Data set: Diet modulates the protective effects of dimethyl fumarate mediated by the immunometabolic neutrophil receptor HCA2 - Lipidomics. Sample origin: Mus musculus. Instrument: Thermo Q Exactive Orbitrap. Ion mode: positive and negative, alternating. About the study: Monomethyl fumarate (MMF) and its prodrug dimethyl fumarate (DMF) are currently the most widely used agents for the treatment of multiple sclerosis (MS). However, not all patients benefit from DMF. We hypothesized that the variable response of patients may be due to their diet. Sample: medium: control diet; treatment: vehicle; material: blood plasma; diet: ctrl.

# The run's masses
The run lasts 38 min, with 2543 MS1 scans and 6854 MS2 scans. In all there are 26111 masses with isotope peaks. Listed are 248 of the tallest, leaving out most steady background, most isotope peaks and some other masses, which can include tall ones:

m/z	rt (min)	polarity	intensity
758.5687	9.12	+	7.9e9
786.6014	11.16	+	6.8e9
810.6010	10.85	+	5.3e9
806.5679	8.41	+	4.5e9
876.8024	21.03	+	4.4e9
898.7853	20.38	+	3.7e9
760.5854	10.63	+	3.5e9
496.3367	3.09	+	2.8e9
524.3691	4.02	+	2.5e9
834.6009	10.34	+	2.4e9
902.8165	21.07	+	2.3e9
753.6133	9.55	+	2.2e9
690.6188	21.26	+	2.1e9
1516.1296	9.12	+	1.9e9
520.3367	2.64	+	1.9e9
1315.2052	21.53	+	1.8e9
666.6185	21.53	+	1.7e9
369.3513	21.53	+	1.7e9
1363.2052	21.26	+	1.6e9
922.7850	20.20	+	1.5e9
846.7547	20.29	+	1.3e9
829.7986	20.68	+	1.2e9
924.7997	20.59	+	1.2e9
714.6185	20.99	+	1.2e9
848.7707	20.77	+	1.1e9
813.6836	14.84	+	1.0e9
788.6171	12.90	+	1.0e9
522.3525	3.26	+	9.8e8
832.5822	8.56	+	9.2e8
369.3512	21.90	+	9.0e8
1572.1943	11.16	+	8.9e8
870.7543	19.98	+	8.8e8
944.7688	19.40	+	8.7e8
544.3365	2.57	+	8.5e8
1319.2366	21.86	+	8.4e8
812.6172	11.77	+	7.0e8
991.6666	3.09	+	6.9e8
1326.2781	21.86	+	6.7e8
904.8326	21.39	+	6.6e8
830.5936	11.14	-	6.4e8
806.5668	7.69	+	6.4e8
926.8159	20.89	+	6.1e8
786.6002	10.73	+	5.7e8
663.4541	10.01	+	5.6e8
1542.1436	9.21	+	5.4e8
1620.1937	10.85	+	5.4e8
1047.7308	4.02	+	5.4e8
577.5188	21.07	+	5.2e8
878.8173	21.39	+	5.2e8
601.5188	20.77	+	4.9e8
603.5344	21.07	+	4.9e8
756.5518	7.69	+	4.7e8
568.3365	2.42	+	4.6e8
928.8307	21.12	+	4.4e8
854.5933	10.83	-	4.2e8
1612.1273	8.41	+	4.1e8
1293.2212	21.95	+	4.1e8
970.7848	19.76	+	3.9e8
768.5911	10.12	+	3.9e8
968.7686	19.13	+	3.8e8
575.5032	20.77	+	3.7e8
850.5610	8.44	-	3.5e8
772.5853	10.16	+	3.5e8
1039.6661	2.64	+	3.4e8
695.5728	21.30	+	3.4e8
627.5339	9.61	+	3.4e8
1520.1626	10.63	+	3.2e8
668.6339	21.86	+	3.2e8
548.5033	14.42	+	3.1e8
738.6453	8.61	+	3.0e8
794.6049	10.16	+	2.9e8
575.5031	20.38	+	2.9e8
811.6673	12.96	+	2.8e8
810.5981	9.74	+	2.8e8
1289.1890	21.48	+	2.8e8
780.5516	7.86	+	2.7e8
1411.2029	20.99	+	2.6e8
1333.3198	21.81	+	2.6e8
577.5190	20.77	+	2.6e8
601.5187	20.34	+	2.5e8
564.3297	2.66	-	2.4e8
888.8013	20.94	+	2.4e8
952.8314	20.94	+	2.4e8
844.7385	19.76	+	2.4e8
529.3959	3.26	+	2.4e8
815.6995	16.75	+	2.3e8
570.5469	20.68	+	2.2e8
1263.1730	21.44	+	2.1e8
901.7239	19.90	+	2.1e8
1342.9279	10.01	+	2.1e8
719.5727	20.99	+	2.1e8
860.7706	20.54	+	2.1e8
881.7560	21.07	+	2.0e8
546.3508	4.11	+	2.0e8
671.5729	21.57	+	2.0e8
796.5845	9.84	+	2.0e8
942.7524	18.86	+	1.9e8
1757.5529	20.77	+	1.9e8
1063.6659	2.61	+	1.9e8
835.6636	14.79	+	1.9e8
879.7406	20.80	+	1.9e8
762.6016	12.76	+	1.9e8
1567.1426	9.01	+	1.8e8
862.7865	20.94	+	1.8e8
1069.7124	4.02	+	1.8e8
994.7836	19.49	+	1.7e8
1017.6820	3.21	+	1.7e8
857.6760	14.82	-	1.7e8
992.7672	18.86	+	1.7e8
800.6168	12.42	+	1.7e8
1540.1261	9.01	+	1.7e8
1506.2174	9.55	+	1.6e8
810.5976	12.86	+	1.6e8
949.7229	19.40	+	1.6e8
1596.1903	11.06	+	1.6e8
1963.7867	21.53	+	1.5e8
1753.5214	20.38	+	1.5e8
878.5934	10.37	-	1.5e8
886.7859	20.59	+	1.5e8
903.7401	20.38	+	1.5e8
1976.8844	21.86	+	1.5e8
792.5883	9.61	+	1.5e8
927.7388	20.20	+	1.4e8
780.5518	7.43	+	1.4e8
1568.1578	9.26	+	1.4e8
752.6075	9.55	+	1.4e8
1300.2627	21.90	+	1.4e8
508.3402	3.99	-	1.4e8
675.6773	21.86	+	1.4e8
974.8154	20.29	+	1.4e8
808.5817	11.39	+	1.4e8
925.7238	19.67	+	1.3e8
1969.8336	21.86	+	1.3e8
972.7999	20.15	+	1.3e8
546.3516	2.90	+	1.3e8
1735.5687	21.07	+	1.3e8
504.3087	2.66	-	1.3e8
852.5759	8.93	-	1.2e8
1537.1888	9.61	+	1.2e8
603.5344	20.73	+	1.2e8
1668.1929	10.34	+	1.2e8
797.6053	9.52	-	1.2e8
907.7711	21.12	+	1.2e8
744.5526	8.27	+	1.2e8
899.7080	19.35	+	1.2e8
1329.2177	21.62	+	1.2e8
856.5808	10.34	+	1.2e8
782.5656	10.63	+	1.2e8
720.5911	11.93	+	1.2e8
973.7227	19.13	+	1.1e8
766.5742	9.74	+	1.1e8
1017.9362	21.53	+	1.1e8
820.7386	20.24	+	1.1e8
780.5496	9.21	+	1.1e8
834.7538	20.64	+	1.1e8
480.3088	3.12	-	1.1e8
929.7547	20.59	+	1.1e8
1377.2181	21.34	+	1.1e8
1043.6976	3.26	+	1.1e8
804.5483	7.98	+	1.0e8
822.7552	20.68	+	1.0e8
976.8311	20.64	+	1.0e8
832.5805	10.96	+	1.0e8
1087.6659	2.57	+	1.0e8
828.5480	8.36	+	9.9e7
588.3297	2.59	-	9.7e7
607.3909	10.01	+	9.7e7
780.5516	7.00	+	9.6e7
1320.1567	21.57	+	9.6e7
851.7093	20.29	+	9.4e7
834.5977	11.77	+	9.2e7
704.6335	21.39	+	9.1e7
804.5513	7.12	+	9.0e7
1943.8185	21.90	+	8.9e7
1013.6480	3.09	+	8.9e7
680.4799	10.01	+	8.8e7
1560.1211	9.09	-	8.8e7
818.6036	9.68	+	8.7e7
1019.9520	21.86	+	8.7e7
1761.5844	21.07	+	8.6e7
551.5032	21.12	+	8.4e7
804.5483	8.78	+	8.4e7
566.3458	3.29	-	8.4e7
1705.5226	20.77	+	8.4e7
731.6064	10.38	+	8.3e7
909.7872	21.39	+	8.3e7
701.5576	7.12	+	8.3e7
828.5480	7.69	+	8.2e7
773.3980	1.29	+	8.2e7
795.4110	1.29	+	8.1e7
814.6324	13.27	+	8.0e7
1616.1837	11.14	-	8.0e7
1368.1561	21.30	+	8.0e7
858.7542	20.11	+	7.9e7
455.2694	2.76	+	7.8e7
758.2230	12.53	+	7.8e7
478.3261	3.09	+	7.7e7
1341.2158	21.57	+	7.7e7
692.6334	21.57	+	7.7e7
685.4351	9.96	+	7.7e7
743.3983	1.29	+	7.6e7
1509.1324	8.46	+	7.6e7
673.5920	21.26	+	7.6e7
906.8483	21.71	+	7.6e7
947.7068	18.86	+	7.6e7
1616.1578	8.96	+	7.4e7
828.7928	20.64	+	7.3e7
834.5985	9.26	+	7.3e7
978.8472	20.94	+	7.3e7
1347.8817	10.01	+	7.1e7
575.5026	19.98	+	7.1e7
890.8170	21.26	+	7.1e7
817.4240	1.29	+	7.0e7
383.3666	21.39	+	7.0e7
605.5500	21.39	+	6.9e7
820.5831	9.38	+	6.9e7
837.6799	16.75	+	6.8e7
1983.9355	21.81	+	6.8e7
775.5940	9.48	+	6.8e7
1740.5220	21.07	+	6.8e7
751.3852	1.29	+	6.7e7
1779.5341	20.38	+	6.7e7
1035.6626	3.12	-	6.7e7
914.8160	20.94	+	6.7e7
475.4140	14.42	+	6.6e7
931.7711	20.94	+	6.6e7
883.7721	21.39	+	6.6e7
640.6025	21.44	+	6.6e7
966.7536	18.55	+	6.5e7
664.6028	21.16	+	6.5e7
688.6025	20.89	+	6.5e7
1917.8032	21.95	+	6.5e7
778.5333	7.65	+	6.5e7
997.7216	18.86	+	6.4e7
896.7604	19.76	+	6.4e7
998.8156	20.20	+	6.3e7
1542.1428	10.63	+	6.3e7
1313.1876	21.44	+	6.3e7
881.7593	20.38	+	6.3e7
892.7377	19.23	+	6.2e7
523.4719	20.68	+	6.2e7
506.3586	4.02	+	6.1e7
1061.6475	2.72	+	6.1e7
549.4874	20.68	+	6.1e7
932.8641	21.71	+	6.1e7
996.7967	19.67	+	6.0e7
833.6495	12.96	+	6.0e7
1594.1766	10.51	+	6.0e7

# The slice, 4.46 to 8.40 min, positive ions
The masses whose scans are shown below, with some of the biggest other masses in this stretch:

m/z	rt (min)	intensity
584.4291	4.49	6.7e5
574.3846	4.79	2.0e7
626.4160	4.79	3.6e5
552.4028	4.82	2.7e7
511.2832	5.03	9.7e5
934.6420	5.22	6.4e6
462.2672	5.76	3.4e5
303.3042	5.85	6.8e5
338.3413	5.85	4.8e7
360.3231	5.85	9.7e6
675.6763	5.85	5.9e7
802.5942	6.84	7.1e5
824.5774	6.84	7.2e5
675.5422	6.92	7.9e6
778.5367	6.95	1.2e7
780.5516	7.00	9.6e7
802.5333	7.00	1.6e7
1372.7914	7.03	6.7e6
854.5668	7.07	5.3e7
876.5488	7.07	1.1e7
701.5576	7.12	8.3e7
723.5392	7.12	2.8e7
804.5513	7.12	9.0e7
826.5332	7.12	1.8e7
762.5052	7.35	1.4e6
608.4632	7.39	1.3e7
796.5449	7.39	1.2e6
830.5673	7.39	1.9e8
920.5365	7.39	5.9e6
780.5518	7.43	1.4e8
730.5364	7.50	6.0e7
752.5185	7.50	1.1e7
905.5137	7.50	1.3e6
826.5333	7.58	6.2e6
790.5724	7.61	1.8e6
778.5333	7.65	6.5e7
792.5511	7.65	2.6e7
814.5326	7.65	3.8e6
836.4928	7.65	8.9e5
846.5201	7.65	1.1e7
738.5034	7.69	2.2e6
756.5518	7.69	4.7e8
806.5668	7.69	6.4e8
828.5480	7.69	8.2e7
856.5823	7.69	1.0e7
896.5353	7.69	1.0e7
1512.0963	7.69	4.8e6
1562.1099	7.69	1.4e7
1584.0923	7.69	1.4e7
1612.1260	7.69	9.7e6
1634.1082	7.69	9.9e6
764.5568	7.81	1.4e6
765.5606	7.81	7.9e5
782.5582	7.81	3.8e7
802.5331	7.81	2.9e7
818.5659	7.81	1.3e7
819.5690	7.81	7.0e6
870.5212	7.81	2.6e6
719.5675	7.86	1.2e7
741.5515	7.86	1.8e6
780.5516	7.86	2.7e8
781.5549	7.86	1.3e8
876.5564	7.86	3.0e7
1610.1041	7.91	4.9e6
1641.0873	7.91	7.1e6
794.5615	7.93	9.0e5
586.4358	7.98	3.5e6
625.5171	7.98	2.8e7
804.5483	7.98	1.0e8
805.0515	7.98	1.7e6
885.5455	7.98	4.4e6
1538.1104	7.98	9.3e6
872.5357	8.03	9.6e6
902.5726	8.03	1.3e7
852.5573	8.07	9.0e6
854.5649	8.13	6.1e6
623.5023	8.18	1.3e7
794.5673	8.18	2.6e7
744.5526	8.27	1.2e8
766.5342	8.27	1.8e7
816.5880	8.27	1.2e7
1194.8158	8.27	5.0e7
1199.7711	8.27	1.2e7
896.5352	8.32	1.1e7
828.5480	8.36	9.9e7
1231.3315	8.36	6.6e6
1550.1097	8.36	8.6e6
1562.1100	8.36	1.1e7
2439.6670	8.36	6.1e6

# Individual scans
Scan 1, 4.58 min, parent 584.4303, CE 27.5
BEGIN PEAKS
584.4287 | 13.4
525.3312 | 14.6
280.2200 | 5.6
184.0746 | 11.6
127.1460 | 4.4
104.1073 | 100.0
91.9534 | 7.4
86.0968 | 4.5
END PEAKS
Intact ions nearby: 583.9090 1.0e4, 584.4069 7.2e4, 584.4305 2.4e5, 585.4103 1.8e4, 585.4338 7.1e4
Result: Low-mass fragments fit 104.1073 C5H14NO+. Ranked ion formulas (unconfirmed): C29H63NO8P+ 0.31; C36H58NO5+ 0.30. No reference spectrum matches.

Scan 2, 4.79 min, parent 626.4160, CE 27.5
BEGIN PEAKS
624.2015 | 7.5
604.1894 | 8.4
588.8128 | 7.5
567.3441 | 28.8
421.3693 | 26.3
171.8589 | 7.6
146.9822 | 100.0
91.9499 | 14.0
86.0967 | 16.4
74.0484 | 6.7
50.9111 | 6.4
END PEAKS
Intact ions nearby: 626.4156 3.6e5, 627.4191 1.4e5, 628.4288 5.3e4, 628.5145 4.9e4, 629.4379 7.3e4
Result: Ion C32H62NNaO7P+, likely [M+Na]+ of C32H62NO7P; structure open. (p = 0.93). Class: Glycerophospholipids.
Annotated peaks: 567.3441 C29H53NaO7P+ loss of C3H9N | 146.9822 C2H5NaO4P+ | 86.0967 C5H12N+

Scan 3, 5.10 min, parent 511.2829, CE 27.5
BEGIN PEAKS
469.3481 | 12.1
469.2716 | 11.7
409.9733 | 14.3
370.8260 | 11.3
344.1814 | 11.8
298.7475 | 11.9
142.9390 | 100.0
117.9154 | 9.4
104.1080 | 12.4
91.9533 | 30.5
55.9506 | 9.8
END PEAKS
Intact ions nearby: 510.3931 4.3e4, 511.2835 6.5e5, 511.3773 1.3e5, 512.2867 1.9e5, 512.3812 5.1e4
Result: Losses from the precursor: C2H2O to 469.2716. Low-mass fragments fit 104.1080 C5H14NO+. No confident formula. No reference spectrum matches.

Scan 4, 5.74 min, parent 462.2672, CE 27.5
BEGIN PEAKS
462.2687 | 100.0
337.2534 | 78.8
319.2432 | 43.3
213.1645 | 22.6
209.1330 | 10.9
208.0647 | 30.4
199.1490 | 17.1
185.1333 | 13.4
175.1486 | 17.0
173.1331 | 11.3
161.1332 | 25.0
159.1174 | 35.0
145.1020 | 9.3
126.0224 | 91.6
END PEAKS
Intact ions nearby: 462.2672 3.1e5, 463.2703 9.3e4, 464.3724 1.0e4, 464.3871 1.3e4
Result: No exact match. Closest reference: taurohyocholic acid, CC(CCC(=O)NCCS(=O)(=O)O)C1CCC2C3C(O)C(O)C4CC(O)CCC4(C)C3CCC12C ([M+H-2H2O]+ 480.2778), shifted by -18.0106 (-H2O). That gives C26H40NO4S+. Treat the relationship as a lead only.
Annotated peaks: 462.2687 precursor | 337.2534 C24H33O+ loss of C2H7NO3S | 319.2432 C24H31+ | 213.1645 C16H21+ | 209.1330 C16H17+ | 208.0647 C7H14NO4S+ | 199.1490 C15H19+ | 185.1333 C14H17+ | 175.1486 C13H19+ | 173.1331 C13H17+ | 161.1332 C12H17+ | 159.1174 C12H15+ | 145.1020 C11H13+ | 126.0224 C2H8NO3S+

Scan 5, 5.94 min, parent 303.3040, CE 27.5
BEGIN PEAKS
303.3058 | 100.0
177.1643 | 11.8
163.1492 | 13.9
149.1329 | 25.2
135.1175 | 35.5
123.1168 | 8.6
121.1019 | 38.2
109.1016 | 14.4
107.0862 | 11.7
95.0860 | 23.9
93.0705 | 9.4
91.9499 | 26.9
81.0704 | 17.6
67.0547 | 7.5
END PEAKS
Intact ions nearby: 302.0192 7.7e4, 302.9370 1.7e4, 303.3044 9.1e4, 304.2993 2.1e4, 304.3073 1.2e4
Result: Ion formula C22H39+; adduct and structure open. (p = 1.00).
Annotated peaks: 303.3058 precursor | 177.1643 C13H21+ loss of C9H18 | 163.1492 C12H19+ loss of C10H20 | 149.1329 C11H17+ loss of C11H22 | 135.1175 C10H15+ loss of C12H24 | 123.1168 C9H15+ loss of C13H24 | 121.1019 C9H13+ loss of C13H26 | 109.1016 C8H13+ loss of C14H26 | 107.0862 C8H11+ loss of C14H28 | 95.0860 C7H11+ | 93.0705 C7H9+ | 81.0704 C6H9+ | 67.0547 C5H7+

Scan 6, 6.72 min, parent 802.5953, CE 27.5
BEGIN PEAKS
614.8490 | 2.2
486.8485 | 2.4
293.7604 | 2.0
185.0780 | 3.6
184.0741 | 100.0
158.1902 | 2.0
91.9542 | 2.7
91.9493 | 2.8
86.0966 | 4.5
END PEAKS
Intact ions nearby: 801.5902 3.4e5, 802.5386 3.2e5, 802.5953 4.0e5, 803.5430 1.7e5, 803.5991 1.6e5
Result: Likely the lipid PC 36:2;O (C44H84NO9P, [M+H]+). A better scan would help confirm this. (p = 0.87).
Annotated peaks: 184.0741 C5H15NO4P+ | 86.0966 C5H12N+

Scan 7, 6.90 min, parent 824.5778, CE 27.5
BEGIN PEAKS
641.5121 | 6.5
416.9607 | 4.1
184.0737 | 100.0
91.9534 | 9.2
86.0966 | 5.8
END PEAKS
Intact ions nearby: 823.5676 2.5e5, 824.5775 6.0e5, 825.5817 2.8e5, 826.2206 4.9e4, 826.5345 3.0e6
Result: Elutes with scan 6, and together they fit one molecule, C44H84NO9P, as [M+H]+ there and [M+Na]+ here. The ion is then C44H84NNaO9P+.
Annotated peaks: 86.0966 C5H12N+

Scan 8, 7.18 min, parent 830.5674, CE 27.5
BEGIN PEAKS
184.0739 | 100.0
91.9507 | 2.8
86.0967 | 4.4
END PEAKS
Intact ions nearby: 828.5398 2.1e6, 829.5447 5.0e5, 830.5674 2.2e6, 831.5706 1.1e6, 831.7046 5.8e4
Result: Likely the lipid PC 40:8 (C48H80NO8P, [M+H]+). (p = 0.83).
Annotated peaks: 184.0739 C5H15NO4P+ | 86.0967 C5H12N+

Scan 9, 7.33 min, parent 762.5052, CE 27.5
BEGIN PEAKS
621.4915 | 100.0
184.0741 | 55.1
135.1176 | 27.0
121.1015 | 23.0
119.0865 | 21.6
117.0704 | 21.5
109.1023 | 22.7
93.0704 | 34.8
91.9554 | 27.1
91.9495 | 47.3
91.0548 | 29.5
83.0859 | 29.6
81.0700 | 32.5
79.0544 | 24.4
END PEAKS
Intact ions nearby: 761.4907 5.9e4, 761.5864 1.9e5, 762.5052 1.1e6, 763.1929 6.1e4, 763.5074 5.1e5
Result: Ion formula C43H73NO8P+; adduct and structure open. (p = 0.97). Class: Glycerophospholipids.
Annotated peaks: 621.4915 C41H65O4+ loss of C2H8NO4P | 184.0741 C5H15NO4P+ | 135.1176 C10H15+ | 121.1015 C9H13+ | 119.0865 C9H11+ | 117.0704 C9H9+ | 109.1023 C8H13+ | 93.0704 C7H9+ | 91.0548 C7H7+ | 83.0859 C6H11+ | 81.0700 C6H9+ | 79.0544 C6H7+

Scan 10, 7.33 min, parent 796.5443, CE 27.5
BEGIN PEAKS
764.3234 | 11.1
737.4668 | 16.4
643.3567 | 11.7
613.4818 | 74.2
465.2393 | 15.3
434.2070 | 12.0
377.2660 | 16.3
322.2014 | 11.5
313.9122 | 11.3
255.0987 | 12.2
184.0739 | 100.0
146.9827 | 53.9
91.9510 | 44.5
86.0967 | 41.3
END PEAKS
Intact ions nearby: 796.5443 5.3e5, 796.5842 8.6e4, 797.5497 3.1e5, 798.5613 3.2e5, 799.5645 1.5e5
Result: Ion formula C42H80NNaO9P+; adduct and structure open. (p = 0.92). Class: Glycerophospholipids. Another ion of the same compound would help confirm this.
Annotated peaks: 465.2393 C23H39NaO6P+ | 377.2660 C21H38NaO4+ | 146.9827 C2H5NaO4P+ | 86.0967 C5H12N+

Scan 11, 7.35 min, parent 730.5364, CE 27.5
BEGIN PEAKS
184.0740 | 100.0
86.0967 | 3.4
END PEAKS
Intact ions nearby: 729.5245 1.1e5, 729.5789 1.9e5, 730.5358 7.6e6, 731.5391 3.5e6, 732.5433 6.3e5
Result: Ion C40H77NO8P+, likely [M+H]+ of C40H76NO8P; structure open. (p = 0.88). Class: Glycerophospholipids.
Annotated peaks: 184.0740 C5H15NO4P+

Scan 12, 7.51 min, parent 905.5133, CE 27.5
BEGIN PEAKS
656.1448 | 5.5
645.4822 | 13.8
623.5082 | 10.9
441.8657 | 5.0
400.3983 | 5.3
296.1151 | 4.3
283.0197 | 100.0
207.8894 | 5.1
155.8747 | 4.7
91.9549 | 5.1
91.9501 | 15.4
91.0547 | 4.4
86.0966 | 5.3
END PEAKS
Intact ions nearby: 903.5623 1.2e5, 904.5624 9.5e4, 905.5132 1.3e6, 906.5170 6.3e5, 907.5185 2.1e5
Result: Lipid PI 38:6 (C47H79O13P, [M+Na]+); chains and positions are not fixed. (p = 0.93).
Annotated peaks: 283.0197 C6H13NaO9P+ | 91.0547 C7H7+

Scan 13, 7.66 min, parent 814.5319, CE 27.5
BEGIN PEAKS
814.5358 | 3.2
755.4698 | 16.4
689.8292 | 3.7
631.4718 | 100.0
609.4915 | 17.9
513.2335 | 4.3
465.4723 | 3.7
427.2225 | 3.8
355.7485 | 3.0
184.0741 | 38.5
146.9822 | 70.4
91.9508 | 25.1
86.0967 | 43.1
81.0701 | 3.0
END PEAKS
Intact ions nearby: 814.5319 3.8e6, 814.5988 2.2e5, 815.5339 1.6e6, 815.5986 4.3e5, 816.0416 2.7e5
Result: Ion C45H78NNaO8P+, likely [M+Na]+ of C45H78NO8P; structure open. (p = 0.96). Class: Glycerophospholipids.
Annotated peaks: 814.5358 precursor | 755.4698 C42H69NaO8P+ loss of C3H9N | 146.9822 C2H5NaO4P+ | 86.0967 C5H12N+

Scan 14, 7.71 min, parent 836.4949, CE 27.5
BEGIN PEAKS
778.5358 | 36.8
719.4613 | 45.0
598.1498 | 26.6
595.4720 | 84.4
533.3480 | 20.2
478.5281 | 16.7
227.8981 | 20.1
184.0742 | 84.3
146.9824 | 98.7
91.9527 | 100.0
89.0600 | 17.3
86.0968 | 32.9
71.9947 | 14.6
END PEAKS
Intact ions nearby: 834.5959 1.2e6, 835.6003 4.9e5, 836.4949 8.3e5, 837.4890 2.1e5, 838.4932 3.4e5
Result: Low-mass fragments fit 89.0600 C4H9O2+, 86.0968 C5H12N+. No confident formula. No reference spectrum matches.

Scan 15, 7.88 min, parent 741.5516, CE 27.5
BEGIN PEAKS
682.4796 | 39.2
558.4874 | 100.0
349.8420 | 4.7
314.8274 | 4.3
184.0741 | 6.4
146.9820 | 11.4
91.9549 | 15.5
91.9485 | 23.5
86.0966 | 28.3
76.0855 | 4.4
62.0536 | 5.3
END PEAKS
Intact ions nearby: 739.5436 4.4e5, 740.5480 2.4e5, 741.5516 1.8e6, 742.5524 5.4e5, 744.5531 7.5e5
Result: Ion C39H79N2NaO7P+, likely [M+Na]+ of C39H79N2O7P; structure open. (p = 0.95). Class: Sphingolipids.
Annotated peaks: 682.4796 C36H70NNaO7P+ loss of C3H9N | 146.9820 C2H5NaO4P+ | 86.0966 C5H12N+

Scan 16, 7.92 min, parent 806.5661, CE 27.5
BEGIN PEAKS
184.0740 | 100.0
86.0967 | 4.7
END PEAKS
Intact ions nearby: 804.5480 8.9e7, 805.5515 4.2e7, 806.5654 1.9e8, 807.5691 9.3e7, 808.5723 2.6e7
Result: Lipid: PC 38:6 (C46H80NO8P, [M+H]+).
Annotated peaks: 184.0740 C5H15NO4P+ | 86.0967 C5H12N+

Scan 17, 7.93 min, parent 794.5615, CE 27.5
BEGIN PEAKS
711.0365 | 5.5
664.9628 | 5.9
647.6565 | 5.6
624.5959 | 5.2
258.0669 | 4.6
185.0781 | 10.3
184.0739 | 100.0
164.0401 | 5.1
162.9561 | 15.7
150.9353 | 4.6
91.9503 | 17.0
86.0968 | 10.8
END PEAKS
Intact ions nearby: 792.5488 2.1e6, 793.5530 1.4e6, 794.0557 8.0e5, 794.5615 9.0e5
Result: Ion formula probably C45H79NO8P+.

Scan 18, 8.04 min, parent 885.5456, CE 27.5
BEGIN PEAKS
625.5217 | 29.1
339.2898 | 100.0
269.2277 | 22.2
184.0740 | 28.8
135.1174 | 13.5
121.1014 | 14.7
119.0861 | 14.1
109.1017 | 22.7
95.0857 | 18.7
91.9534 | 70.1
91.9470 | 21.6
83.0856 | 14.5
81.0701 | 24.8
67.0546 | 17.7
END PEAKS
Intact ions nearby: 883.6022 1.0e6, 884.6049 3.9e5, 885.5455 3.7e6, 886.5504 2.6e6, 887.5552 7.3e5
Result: Likely the lipid PI 38:5 (C47H81O13P, [M+H]+). A better scan would help confirm this. (p = 0.86).
Annotated peaks: 339.2898 C21H39O3+ | 269.2277 C20H29+ | 135.1174 C10H15+ | 121.1014 C9H13+ | 119.0861 C9H11+ | 109.1017 C8H13+ | 95.0857 C7H11+ | 83.0856 C6H11+ | 81.0701 C6H9+ | 67.0546 C5H7+

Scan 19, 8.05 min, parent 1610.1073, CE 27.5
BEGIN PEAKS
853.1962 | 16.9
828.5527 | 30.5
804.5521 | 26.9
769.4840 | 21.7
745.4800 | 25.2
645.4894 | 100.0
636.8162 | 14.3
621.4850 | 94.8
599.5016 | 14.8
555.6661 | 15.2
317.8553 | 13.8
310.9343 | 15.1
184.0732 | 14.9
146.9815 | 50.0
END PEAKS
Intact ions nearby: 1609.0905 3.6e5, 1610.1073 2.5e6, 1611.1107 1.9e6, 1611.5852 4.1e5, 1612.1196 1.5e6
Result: Ion formula probably C90H160N2NaO16P2+. Another ion of the same compound would help confirm this. Much of the strong signal is not assigned to this ion.

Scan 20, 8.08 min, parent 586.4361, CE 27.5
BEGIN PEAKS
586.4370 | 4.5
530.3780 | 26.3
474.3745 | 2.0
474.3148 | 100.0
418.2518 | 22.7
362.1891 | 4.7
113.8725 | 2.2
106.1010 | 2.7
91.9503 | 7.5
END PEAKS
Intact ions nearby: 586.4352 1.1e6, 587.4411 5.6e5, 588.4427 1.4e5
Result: Ion C36H61NO3P+, likely [M+H]+ of C36H60NO3P; structure open. (p = 0.77). Class: Benzene and substituted derivatives. A better scan would help confirm this.
Annotated peaks: 586.4370 precursor | 530.3780 C32H53NO3P+ loss of C4H8 | 474.3148 C28H45NO3P+ loss of C8H16 | 418.2518 C24H37NO3P+ loss of C12H24 | 362.1891 C20H29NO3P+
Possible structures for C36H60NO3P [M+H]+ (probability): CCCCN(CCCC)P(=O)(Oc1ccc(C(C)(C)C)cc1C(C)(C)C)Oc1ccc(C(C)(C)C)cc1C(C)(C)C (in silico) 9% | CC(C)(C)c1cc(C(C)(C)C)c(OP(N)(=O)Oc2c(C(C)(C)C)cc(C(C)(C)C)cc2C(C)(C)C)c(C(C)(C)C)c1 (in silico) 3% | other 88%

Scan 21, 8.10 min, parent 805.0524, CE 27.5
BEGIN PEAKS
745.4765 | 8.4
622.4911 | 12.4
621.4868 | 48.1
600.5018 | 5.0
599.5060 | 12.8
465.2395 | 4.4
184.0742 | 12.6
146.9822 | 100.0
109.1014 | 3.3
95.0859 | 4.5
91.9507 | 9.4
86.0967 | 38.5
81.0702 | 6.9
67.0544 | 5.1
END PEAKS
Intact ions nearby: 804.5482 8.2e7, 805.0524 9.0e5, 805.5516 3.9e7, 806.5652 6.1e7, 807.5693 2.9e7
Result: Low-mass fragments fit 86.0967 C5H12N+, 81.0702 C6H9+, 67.0544 C5H7+. No confident formula. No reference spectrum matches. The spectrum may be mixed.

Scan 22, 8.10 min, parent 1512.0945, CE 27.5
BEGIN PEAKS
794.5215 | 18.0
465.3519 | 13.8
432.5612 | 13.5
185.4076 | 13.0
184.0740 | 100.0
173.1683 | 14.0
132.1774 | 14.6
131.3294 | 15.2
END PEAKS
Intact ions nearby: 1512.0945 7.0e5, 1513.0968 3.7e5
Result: Likely the lipid PC 34:3 (C42H78NO8P, [2M+H]+). Another ion of the same compound would help confirm this. (p = 0.86).
Annotated peaks: 184.0740 C5H15NO4P+

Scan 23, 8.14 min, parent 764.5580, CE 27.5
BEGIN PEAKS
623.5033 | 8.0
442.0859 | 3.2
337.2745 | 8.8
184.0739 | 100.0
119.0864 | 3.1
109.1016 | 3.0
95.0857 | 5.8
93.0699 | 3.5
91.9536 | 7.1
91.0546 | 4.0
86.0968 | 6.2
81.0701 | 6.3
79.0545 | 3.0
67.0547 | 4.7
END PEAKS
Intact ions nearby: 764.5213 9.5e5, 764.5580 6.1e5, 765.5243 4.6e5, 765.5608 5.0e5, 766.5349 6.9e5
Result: Ion C44H79NO7P+, likely [M+H]+ of C44H78NO7P; structure open. (p = 0.93). Class: Glycerophospholipids.
Annotated peaks: 337.2745 C21H37O3+ | 184.0739 C5H15NO4P+ | 95.0857 C7H11+ | 86.0968 C5H12N+ | 81.0701 C6H9+ | 67.0547 C5H7+

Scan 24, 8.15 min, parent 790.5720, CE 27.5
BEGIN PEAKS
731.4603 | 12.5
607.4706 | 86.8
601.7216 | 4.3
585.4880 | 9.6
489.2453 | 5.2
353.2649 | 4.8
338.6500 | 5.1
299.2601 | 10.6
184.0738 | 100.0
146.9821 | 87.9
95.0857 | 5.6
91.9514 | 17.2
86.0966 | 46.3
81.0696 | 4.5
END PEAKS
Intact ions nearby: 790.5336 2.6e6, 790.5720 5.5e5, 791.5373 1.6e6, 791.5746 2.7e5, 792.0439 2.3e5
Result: Low-mass fragments fit 95.0857 C7H11+, 86.0966 C5H12N+. No confident formula. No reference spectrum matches. The spectrum may be mixed.

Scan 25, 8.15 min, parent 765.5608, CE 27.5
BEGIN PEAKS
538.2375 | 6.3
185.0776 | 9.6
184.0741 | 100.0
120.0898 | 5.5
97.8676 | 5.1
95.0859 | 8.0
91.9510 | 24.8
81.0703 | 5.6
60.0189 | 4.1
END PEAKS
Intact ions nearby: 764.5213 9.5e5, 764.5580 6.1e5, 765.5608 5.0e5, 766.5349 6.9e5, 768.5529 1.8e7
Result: Likely the lipid PC O-36:6 (C44H78NO7P, [M+H]+). What was isolated is the M+1 isotope of that ion. (p = 0.79)

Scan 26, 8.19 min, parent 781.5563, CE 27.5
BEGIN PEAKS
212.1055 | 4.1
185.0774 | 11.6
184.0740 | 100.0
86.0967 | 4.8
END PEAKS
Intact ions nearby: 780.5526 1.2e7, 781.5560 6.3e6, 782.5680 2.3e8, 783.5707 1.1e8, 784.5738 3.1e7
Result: Likely the lipid PC 36:5 (C44H78NO8P, [M+H]+). What was isolated is the M+1 isotope of that ion. (p = 0.85)

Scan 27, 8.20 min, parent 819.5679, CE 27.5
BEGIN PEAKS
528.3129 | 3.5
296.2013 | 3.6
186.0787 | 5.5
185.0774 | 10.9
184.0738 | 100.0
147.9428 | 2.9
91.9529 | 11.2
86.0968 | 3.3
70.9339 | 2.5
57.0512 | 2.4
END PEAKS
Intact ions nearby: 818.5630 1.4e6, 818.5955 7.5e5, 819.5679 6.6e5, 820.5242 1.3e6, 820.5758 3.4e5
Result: Ion formula probably C44H81N2NaO8P+. Another ion of the same compound would help confirm this. (p = 0.79)

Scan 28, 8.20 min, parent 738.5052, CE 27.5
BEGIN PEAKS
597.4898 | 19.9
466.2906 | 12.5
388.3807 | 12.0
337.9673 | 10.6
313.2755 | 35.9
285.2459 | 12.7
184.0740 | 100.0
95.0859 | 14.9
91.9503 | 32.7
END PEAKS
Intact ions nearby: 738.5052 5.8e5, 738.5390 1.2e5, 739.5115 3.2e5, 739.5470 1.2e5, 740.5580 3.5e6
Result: Ion formula C41H73NO8P+; adduct and structure open. (p = 0.99). Class: Glycerophospholipids.
Annotated peaks: 597.4898 C39H65O4+ loss of C2H8NO4P | 388.3807 C23H50NO3+ | 313.2755 C19H37O3+ | 285.2459 C20H31N+• | 184.0740 C5H15NO4P+ | 95.0859 C7H11+

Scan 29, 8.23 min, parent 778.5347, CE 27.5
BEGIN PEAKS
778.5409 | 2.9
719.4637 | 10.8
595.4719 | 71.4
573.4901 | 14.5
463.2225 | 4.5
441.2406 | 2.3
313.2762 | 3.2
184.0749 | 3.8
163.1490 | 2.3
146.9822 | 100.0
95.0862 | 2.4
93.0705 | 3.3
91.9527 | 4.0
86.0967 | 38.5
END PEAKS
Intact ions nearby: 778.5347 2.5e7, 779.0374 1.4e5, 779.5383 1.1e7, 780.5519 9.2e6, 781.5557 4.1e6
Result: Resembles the [M+Na]+ spectrum of PC 34:1 (m/z 782.5670); the precursor differs by -H4. Formula C42H78NO8P, [M+Na]+. Most simply four fewer hydrogens (two more double bonds or rings), position undetermined. The scaffold is a hypothesis.
Annotated peaks: 778.5409 precursor | 719.4637 C39H69NaO8P+ loss of C3H9N | 463.2225 C23H37NaO6P+ | 146.9822 C2H5NaO4P+ | 95.0862 C7H11+ | 93.0705 C7H9+ | 86.0967 C5H12N+

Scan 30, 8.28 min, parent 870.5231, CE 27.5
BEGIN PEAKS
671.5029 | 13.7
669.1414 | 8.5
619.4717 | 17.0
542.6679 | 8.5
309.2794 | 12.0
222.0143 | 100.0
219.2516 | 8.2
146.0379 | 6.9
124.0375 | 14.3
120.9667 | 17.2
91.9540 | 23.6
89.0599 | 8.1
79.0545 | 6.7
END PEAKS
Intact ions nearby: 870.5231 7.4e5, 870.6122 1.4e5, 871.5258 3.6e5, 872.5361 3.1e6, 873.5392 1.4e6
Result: Low-mass fragments fit 89.0599 C4H9O2+, 79.0545 C6H7+. No confident formula. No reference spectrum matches.

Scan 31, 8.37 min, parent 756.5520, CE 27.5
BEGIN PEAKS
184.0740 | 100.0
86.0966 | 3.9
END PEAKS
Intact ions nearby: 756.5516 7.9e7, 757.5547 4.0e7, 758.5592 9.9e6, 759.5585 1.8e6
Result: This mass peaks at the same time as that of scan 22, and together they fit one molecule, C42H78NO8P, as [2M+H]+ there and [M+H]+ here. That would make the ion C42H79NO8P+.
Annotated peaks: 184.0740 C5H15NO4P+

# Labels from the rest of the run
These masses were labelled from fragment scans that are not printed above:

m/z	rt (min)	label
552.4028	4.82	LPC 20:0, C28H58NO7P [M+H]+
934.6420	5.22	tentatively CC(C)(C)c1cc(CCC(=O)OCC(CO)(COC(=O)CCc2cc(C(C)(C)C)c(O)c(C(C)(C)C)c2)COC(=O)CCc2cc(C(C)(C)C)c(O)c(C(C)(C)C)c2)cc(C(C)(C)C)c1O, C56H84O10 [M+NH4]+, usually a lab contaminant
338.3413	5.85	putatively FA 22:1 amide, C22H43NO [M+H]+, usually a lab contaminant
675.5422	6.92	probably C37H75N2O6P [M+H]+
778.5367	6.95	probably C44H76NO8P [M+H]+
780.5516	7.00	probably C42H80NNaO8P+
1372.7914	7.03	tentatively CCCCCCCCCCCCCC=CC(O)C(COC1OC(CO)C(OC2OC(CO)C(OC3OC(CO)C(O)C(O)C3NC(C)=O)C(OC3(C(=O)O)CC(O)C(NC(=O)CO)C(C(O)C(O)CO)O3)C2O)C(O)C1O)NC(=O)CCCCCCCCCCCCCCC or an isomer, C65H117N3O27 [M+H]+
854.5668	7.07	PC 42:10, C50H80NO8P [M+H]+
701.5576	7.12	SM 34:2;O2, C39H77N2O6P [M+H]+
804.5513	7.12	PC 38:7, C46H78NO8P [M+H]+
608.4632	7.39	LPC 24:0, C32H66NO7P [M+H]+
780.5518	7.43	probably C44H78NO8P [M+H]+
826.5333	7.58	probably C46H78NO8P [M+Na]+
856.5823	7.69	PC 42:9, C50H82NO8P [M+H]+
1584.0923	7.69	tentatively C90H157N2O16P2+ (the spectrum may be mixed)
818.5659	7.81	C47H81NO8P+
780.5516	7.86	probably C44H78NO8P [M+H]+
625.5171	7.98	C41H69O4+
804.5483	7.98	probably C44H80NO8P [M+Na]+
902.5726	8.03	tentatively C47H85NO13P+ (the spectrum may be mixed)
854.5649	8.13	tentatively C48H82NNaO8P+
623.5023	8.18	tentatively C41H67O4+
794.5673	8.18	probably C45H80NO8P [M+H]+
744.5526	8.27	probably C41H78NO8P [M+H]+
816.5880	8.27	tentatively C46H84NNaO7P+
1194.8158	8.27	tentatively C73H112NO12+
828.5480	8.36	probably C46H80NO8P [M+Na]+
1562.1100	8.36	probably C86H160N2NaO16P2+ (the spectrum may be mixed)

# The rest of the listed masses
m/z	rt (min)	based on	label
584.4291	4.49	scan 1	not assigned
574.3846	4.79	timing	probably [M+Na]+ of the molecule that gives 552.4028 (LPC 20:0)
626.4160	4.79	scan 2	probably C32H62NO7P [M+Na]+
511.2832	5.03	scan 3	not assigned
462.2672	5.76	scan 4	C26H40NO4S+
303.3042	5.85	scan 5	C22H39+
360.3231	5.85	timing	probably [M+Na]+ of the molecule that gives 338.3413 (putatively FA 22:1 amide), usually a lab contaminant
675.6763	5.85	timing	probably [2M+H]+ of the molecule that gives 338.3413 (putatively FA 22:1 amide), usually a lab contaminant
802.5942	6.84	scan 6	likely PC 36:2;O, C44H84NO9P [M+H]+
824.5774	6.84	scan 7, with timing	probably [M+Na]+ of the molecule that gives 802.5942 (likely PC 36:2;O)
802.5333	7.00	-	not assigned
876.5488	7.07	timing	probably [M+Na]+ of the molecule that gives 854.5668 (PC 42:10)
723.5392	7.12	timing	probably [M+Na]+ of the molecule that gives 701.5576 (SM 34:2;O2)
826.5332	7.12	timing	probably [M+Na]+ of the molecule that gives 804.5513 (PC 38:7)
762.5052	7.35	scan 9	C43H73NO8P+
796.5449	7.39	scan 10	probably C42H80NNaO9P+
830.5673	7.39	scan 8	likely PC 40:8, C48H80NO8P [M+H]+
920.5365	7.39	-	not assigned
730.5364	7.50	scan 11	probably C40H76NO8P [M+H]+
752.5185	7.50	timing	probably [M+Na]+ of the molecule that gives 730.5364 (C40H76NO8P)
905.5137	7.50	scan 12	PI 38:6, C47H79O13P [M+Na]+
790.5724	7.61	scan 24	not assigned
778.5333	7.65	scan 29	probably C42H78NO8P [M+Na]+
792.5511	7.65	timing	probably [M+H]+ of the molecule that gives 814.5326 (C45H78NO8P)
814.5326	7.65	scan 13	probably C45H78NO8P [M+Na]+
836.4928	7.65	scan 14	not assigned
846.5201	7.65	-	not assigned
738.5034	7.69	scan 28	C41H73NO8P+
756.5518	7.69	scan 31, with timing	probably [M+H]+ of the molecule that gives 1512.0963 (likely PC 34:3)
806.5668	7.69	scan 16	PC 38:6, C46H80NO8P [M+H]+
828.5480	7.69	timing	probably [M+Na]+ of the molecule that gives 806.5668 (PC 38:6)
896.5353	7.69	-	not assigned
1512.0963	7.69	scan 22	likely PC 34:3, C42H78NO8P [2M+H]+
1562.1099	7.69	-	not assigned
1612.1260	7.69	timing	probably [2M+H]+ of the molecule that gives 806.5668 (PC 38:6)
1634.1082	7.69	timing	probably [2M+Na]+ of the molecule that gives 806.5668 (PC 38:6)
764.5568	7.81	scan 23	probably C44H78NO7P [M+H]+
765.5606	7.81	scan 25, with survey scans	probably an isotope peak of 764.5568
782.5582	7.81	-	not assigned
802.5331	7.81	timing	probably [M+Na]+ of the molecule that gives 780.5516 (C44H78NO8P)
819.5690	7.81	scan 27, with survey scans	probably an isotope peak of 818.5659, and not the ion that its scan alone suggests
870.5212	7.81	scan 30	not assigned
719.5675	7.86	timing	probably [M+H]+ of the molecule that gives 741.5515 (C39H79N2O7P)
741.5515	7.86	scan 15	probably C39H79N2O7P [M+Na]+
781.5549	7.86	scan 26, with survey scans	probably an isotope peak of 780.5516
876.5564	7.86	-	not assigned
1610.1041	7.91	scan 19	tentatively C90H160N2NaO16P2+ (the spectrum may be mixed)
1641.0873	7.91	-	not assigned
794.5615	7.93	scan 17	perhaps an isotope peak of C45H79NO8P+
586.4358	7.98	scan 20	probably C36H60NO3P [M+H]+
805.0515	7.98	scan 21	not assigned
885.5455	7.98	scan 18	likely PI 38:5, C47H81O13P [M+H]+
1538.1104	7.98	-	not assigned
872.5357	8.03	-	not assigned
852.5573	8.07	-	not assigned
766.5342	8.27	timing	probably [M+Na]+ of the molecule that gives 744.5526 (C41H78NO8P)
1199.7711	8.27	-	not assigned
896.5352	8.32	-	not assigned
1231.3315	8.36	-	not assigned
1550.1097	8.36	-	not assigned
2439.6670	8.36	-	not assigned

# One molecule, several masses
- At 4.82 min, 2 masses probably come from one molecule, LPC 20:0 (C28H58NO7P): 552.4028 [M+H]+ and 574.3846 [M+Na]+.
- At 5.85 min, 3 masses probably come from one molecule, putatively FA 22:1 amide (C22H43NO), usually a lab contaminant: 338.3413 [M+H]+, 360.3231 [M+Na]+ and 675.6763 [2M+H]+.
- At 6.84 min, 2 masses probably come from one molecule, likely PC 36:2;O (C44H84NO9P): 802.5942 [M+H]+ and 824.5774 [M+Na]+.
- At 7.07 min, 2 masses probably come from one molecule, PC 42:10 (C50H80NO8P): 854.5668 [M+H]+ and 876.5488 [M+Na]+.
- At 7.12 min, 2 masses probably come from one molecule, PC 38:7 (C46H78NO8P): 804.5513 [M+H]+ and 826.5332 [M+Na]+.
- At 7.12 min, 2 masses probably come from one molecule, SM 34:2;O2 (C39H77N2O6P): 701.5576 [M+H]+ and 723.5392 [M+Na]+.
- At 7.50 min, 2 masses probably come from one molecule, C40H76NO8P: 730.5364 [M+H]+ and 752.5185 [M+Na]+.
- At 7.65 min, 2 masses probably come from one molecule, C45H78NO8P: 814.5326 [M+Na]+ and 792.5511 [M+H]+.
- At 7.69 min, 4 masses probably come from one molecule, PC 38:6 (C46H80NO8P): 806.5668 [M+H]+, 828.5480 [M+Na]+, 1612.1260 [2M+H]+ and 1634.1082 [2M+Na]+.
- At 7.69 min, 2 masses probably come from one molecule, likely PC 34:3 (C42H78NO8P): 1512.0963 [2M+H]+ and 756.5518 [M+H]+.
- At 7.86 min, 2 masses probably come from one molecule, C39H79N2O7P: 741.5515 [M+Na]+ and 719.5675 [M+H]+.
- At 7.86 min, 2 masses probably come from one molecule, C44H78NO8P: 780.5516 [M+H]+ and 802.5331 [M+Na]+.
- At 8.27 min, 2 masses probably come from one molecule, C41H78NO8P: 744.5526 [M+H]+ and 766.5342 [M+Na]+.